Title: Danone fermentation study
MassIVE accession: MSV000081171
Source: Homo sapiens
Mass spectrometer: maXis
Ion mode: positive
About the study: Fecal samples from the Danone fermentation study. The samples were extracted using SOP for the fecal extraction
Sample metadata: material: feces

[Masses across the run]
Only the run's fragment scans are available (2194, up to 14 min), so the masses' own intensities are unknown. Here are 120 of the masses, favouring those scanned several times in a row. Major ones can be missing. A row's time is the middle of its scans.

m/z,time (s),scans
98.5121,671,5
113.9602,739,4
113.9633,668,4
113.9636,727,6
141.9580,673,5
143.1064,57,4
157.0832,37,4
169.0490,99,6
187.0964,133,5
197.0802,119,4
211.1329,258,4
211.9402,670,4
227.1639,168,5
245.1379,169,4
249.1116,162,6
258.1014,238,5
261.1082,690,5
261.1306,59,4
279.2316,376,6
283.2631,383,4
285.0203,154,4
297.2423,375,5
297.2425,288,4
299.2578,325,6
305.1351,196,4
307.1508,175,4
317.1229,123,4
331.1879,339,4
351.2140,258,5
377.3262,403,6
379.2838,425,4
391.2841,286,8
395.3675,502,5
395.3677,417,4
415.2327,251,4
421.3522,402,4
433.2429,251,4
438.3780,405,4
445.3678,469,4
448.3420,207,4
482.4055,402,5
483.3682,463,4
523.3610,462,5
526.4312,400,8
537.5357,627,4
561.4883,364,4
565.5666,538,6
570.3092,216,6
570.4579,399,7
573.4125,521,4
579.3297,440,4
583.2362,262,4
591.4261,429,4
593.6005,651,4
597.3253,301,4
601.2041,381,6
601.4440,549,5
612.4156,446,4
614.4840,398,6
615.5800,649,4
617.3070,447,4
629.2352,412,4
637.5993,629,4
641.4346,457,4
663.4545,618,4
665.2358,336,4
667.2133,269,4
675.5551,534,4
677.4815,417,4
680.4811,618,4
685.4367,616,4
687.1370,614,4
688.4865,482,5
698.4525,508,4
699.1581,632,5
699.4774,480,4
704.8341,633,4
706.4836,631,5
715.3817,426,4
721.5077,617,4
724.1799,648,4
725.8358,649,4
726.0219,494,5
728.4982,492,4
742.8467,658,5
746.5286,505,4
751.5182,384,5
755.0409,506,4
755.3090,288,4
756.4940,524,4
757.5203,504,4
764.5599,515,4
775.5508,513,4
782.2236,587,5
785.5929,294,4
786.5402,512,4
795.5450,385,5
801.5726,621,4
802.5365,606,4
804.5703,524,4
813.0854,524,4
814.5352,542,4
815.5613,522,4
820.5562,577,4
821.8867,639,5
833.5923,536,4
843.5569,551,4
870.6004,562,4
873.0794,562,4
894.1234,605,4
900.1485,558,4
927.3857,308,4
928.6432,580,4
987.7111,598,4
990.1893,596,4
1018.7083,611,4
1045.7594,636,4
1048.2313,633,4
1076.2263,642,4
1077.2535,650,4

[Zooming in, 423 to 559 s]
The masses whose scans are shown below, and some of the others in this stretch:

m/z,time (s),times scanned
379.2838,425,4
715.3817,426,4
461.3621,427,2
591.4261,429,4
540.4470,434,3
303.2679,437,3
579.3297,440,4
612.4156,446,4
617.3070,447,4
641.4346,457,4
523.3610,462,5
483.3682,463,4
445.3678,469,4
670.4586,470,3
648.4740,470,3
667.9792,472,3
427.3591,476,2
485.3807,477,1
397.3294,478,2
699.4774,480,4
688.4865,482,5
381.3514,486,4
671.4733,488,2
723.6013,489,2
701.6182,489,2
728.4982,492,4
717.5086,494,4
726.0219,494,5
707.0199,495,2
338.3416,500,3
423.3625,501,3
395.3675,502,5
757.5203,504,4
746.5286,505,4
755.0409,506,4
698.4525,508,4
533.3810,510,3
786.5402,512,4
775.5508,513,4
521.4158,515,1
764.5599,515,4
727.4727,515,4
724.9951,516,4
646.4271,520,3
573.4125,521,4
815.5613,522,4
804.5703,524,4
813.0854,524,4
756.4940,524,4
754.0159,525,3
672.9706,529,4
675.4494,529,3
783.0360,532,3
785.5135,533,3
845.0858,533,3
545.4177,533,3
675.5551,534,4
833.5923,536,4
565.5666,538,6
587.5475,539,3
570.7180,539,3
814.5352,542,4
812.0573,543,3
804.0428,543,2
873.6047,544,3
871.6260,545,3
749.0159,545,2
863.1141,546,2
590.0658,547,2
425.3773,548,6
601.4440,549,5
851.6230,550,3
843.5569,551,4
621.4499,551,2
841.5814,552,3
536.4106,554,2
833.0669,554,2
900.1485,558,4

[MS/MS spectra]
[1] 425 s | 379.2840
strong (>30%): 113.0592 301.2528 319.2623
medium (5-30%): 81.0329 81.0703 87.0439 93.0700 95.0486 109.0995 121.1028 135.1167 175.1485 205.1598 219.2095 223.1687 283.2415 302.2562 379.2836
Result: The ion is C23H39O4+.
Assigned peaks:
- 81.0329 C5H5O+
- 81.0703 C6H9+
- 87.0439 C4H7O2+
- 93.0700 C7H9+
- 95.0486 C6H7O+
- 113.0592 C6H9O2+
- 135.1167 C10H15+
- 175.1485 C13H19+
- 219.2095 C16H27+ (loss of C7H12O4)
- 223.1687 C14H23O2+ (loss of C9H16O2)
- 283.2415 C21H31+
- 301.2528 C21H33O+ (loss of C2H6O3)
- 319.2623 C21H35O2+ (loss of C2H4O2)
- 379.2836 C23H39O4+ (precursor)

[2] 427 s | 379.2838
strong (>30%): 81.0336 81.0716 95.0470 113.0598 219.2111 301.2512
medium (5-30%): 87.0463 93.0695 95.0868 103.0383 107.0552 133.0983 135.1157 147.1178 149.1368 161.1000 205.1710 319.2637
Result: The ion is C23H39O4+.
Assigned peaks:
- 81.0336 C5H5O+
- 93.0695 C7H9+
- 103.0383 C4H7O3+
- 113.0598 C6H9O2+
- 135.1157 C10H15+
- 219.2111 C16H27+ (loss of C7H12O4)
- 301.2512 C21H33O+ (loss of C2H6O3)
- 319.2637 C21H35O2+ (loss of C2H4O2)
Candidates for C23H38O4 [M+H]+, with the chance of each:
- Persenone A, CCCCCC=CCC=CCCCCCC=CC(=O)CC(O)COC(C)=O (0.15)
- C=C(CC(O)C(C)=CCCC1(C)OC1CCC(C)=CCOC(C)=O)C(C)C (0.03)
- not listed (0.82)

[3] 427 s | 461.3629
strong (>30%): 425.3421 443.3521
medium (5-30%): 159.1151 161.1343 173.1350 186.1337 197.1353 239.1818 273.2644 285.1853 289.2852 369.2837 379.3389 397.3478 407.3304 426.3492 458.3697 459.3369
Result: The ion is C29H49O4+.
Assigned peaks:
- 407.3304 C29H43O+ (loss of 3 H2O)
- 425.3421 C29H45O2+ (loss of 2 H2O)
- 426.3492 C29H46O2+•
- 443.3521 C29H47O3+ (loss of H2O)

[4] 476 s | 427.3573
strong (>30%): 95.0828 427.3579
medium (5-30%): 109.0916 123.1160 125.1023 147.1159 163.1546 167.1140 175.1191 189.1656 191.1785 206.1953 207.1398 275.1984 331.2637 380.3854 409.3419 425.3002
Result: Ion formula probably C29H47O2+.

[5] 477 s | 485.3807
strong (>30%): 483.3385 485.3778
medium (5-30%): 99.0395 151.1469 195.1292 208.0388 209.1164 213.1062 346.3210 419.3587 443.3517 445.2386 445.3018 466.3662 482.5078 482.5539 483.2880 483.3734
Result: Unknown.

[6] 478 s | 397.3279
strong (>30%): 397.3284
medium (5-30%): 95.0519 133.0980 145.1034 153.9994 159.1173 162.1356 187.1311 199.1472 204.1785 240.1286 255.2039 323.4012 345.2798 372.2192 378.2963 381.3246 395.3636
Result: Low-mass fragments fit 159.1173 C12H15+.

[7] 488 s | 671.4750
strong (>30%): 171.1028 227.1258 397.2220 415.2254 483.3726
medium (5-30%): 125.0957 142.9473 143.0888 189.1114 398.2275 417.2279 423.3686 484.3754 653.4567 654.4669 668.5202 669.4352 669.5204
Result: Ion formula probably C37H67O10+. A better scan would help confirm this.

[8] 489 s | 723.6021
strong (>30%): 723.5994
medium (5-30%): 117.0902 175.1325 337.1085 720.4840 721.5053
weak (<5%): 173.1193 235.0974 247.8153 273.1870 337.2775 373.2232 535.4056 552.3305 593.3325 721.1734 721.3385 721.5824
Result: Ion formula probably C44H80N2NaO4+. Another ion of the same compound would help confirm this.

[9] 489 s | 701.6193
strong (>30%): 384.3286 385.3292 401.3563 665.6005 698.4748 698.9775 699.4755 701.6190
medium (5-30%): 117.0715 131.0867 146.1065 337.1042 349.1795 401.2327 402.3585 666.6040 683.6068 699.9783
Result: The ion is C44H81N2O4+. A better scan would help confirm this.

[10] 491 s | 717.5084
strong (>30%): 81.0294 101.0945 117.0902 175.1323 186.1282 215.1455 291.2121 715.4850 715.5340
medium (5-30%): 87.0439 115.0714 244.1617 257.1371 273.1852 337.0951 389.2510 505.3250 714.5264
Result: Low-mass fragments fit 87.0439 C4H7O2+.

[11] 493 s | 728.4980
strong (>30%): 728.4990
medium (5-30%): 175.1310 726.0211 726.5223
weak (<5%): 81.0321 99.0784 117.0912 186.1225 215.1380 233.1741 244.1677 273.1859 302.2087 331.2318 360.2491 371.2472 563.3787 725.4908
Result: Low-mass fragments fit 117.0912 C6H13O2+.

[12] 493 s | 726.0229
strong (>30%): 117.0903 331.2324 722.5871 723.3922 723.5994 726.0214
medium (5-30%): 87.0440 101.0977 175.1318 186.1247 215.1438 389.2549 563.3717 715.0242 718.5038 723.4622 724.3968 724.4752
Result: Low-mass fragments fit 87.0440 C4H7O2+.

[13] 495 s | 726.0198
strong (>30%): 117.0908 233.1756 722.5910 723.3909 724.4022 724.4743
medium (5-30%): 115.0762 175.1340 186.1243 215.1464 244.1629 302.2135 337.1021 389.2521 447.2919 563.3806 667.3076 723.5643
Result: Low-mass fragments fit 117.0908 C6H13O2+.

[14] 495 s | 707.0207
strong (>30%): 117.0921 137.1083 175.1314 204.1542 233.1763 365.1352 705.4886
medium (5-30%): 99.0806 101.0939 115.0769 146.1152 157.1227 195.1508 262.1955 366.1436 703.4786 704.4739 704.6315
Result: Low-mass fragments fit 157.1227 C9H17O2+, 99.0806 C6H11O+.

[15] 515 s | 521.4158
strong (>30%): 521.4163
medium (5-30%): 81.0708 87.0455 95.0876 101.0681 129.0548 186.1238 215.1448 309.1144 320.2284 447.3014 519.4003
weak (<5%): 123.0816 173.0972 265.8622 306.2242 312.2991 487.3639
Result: Low-mass fragments fit 129.0548 C6H9O3+.

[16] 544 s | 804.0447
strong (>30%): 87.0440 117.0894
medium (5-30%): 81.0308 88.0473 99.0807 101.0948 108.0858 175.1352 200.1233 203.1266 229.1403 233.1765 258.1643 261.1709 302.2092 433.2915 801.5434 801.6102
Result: Low-mass fragments fit 99.0807 C6H11O+, 87.0440 C4H7O2+.

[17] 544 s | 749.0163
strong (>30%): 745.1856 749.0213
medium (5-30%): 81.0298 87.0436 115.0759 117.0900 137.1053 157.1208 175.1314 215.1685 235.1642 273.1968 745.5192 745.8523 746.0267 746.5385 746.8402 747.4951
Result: Low-mass fragments fit 115.0759 C6H11O2+, 87.0436 C4H7O2+.

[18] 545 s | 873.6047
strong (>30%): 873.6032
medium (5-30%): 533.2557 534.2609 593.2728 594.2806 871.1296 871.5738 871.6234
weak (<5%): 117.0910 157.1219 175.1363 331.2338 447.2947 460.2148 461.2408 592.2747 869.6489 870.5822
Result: Low-mass fragments fit 157.1219 C9H17O2+, 117.0910 C6H13O2+.

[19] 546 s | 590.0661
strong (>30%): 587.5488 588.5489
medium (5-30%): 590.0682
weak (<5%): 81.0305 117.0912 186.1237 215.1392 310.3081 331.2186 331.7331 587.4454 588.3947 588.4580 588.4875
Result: Likely inorganic or metal-containing ion. A better scan would help confirm this.

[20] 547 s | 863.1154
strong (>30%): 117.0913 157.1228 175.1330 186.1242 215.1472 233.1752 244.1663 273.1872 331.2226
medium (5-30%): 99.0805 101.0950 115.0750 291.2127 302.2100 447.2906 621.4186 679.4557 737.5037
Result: Low-mass fragments fit 157.1228 C9H17O2+, 117.0913 C6H13O2+, 115.0750 C6H11O2+, 99.0805 C6H11O+.

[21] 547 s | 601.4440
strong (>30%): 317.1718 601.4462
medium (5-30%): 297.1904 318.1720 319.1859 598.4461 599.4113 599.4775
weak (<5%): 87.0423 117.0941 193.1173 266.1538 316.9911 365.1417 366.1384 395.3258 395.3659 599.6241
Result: Ion formula probably C37H61O6+. A better scan would help confirm this.

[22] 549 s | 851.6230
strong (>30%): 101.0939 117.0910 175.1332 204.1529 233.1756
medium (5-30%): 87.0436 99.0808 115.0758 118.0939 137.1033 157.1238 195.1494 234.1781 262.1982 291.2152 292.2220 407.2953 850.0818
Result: Low-mass fragments fit 117.0910 C6H13O2+, 115.0758 C6H11O2+, 99.0808 C6H11O+, 87.0436 C4H7O2+.

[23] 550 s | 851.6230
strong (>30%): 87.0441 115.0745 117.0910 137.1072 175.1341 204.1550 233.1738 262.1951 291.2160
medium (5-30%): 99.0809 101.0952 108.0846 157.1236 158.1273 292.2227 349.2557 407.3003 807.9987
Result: Low-mass fragments fit 137.1072 C8H13N2+, 117.0910 C6H13O2+, 99.0809 C6H11O+, 87.0441 C4H7O2+.

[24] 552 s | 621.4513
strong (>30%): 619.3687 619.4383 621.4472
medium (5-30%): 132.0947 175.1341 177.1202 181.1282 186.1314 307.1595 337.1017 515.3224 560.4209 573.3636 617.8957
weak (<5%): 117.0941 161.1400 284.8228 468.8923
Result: Ion formula probably C38H62NaO5+. Another ion of the same compound would help confirm this.

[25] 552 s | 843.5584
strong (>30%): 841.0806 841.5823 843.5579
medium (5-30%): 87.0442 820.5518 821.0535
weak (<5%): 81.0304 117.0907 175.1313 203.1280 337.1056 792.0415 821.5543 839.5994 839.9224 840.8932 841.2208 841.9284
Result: Low-mass fragments fit 117.0907 C6H13O2+, 87.0442 C4H7O2+.

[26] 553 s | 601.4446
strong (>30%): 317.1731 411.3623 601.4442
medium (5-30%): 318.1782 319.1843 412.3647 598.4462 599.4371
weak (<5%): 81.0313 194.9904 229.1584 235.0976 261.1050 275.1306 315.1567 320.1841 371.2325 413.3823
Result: Ion formula probably C37H61O6+. A better scan would help confirm this.
Assigned peaks:
- 317.1731 C19H25O4+
- 411.3623 C29H47O+ (loss of C8H14O5)
- 601.4442 C37H61O6+ (precursor)

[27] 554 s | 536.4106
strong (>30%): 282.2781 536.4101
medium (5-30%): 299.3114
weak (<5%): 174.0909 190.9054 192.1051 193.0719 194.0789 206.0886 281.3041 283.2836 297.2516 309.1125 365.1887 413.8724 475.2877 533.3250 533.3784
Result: Ion formula probably C35H54NO3+. A better scan would help confirm this.
Assigned peaks:
- 282.2781 C18H36NO+
- 536.4101 C35H54NO3+ (precursor)

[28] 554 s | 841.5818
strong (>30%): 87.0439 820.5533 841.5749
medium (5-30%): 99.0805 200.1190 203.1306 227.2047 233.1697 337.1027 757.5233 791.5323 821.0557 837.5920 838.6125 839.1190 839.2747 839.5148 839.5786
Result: Low-mass fragments fit 99.0805 C6H11O+, 87.0439 C4H7O2+.

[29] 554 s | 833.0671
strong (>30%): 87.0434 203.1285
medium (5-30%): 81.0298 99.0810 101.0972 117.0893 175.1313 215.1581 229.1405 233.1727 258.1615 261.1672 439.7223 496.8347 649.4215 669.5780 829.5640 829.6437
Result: Low-mass fragments fit 99.0810 C6H11O+, 87.0434 C4H7O2+.

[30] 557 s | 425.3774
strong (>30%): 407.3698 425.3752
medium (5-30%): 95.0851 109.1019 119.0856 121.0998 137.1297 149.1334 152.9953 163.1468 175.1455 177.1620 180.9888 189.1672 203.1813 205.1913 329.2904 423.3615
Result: The ion is C30H49O+.

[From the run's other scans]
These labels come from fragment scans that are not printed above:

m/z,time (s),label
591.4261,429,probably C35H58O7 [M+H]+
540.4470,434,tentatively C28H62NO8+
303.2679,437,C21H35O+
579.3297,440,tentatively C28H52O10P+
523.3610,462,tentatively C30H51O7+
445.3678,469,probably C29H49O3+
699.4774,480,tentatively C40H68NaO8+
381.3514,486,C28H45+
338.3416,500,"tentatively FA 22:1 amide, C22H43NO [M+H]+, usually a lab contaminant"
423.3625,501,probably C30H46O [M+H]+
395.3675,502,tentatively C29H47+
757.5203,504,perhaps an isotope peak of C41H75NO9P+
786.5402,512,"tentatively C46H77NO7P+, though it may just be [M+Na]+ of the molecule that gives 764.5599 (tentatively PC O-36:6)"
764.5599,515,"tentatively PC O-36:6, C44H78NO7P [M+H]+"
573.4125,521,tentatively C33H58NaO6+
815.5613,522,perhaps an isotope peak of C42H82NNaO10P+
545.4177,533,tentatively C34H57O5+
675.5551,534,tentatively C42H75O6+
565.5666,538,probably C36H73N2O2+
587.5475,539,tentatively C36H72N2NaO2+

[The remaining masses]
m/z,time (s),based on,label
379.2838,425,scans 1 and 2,C23H39O4+
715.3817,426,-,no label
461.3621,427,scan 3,C29H49O4+
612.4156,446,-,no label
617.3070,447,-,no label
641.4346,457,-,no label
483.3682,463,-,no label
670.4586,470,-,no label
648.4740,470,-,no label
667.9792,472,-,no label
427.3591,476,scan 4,tentatively C29H47O2+
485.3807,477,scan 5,no label
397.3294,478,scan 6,no label
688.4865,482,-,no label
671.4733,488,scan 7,tentatively C37H67O10+
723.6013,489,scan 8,tentatively C44H80N2NaO4+
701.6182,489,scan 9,probably C44H81N2O4+
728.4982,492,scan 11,no label
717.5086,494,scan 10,no label
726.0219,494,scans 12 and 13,no label
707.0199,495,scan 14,no label
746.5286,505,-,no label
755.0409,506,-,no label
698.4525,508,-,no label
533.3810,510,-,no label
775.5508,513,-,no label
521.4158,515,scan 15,no label
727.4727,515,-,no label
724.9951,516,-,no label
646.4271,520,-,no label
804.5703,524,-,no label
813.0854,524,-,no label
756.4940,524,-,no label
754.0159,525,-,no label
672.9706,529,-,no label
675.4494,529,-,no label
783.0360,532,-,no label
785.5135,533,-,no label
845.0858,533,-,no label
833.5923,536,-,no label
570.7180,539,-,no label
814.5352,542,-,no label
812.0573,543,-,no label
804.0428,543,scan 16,no label
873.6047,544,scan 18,no label
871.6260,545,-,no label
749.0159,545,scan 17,no label
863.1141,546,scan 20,no label
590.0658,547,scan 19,probably an inorganic or metal-containing ion
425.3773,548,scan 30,probably C30H49O+
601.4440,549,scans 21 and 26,tentatively C37H61O6+
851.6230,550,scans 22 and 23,no label
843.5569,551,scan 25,no label
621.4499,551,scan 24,tentatively C38H62NaO5+
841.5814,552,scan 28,no label
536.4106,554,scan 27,tentatively C35H54NO3+
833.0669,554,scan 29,no label
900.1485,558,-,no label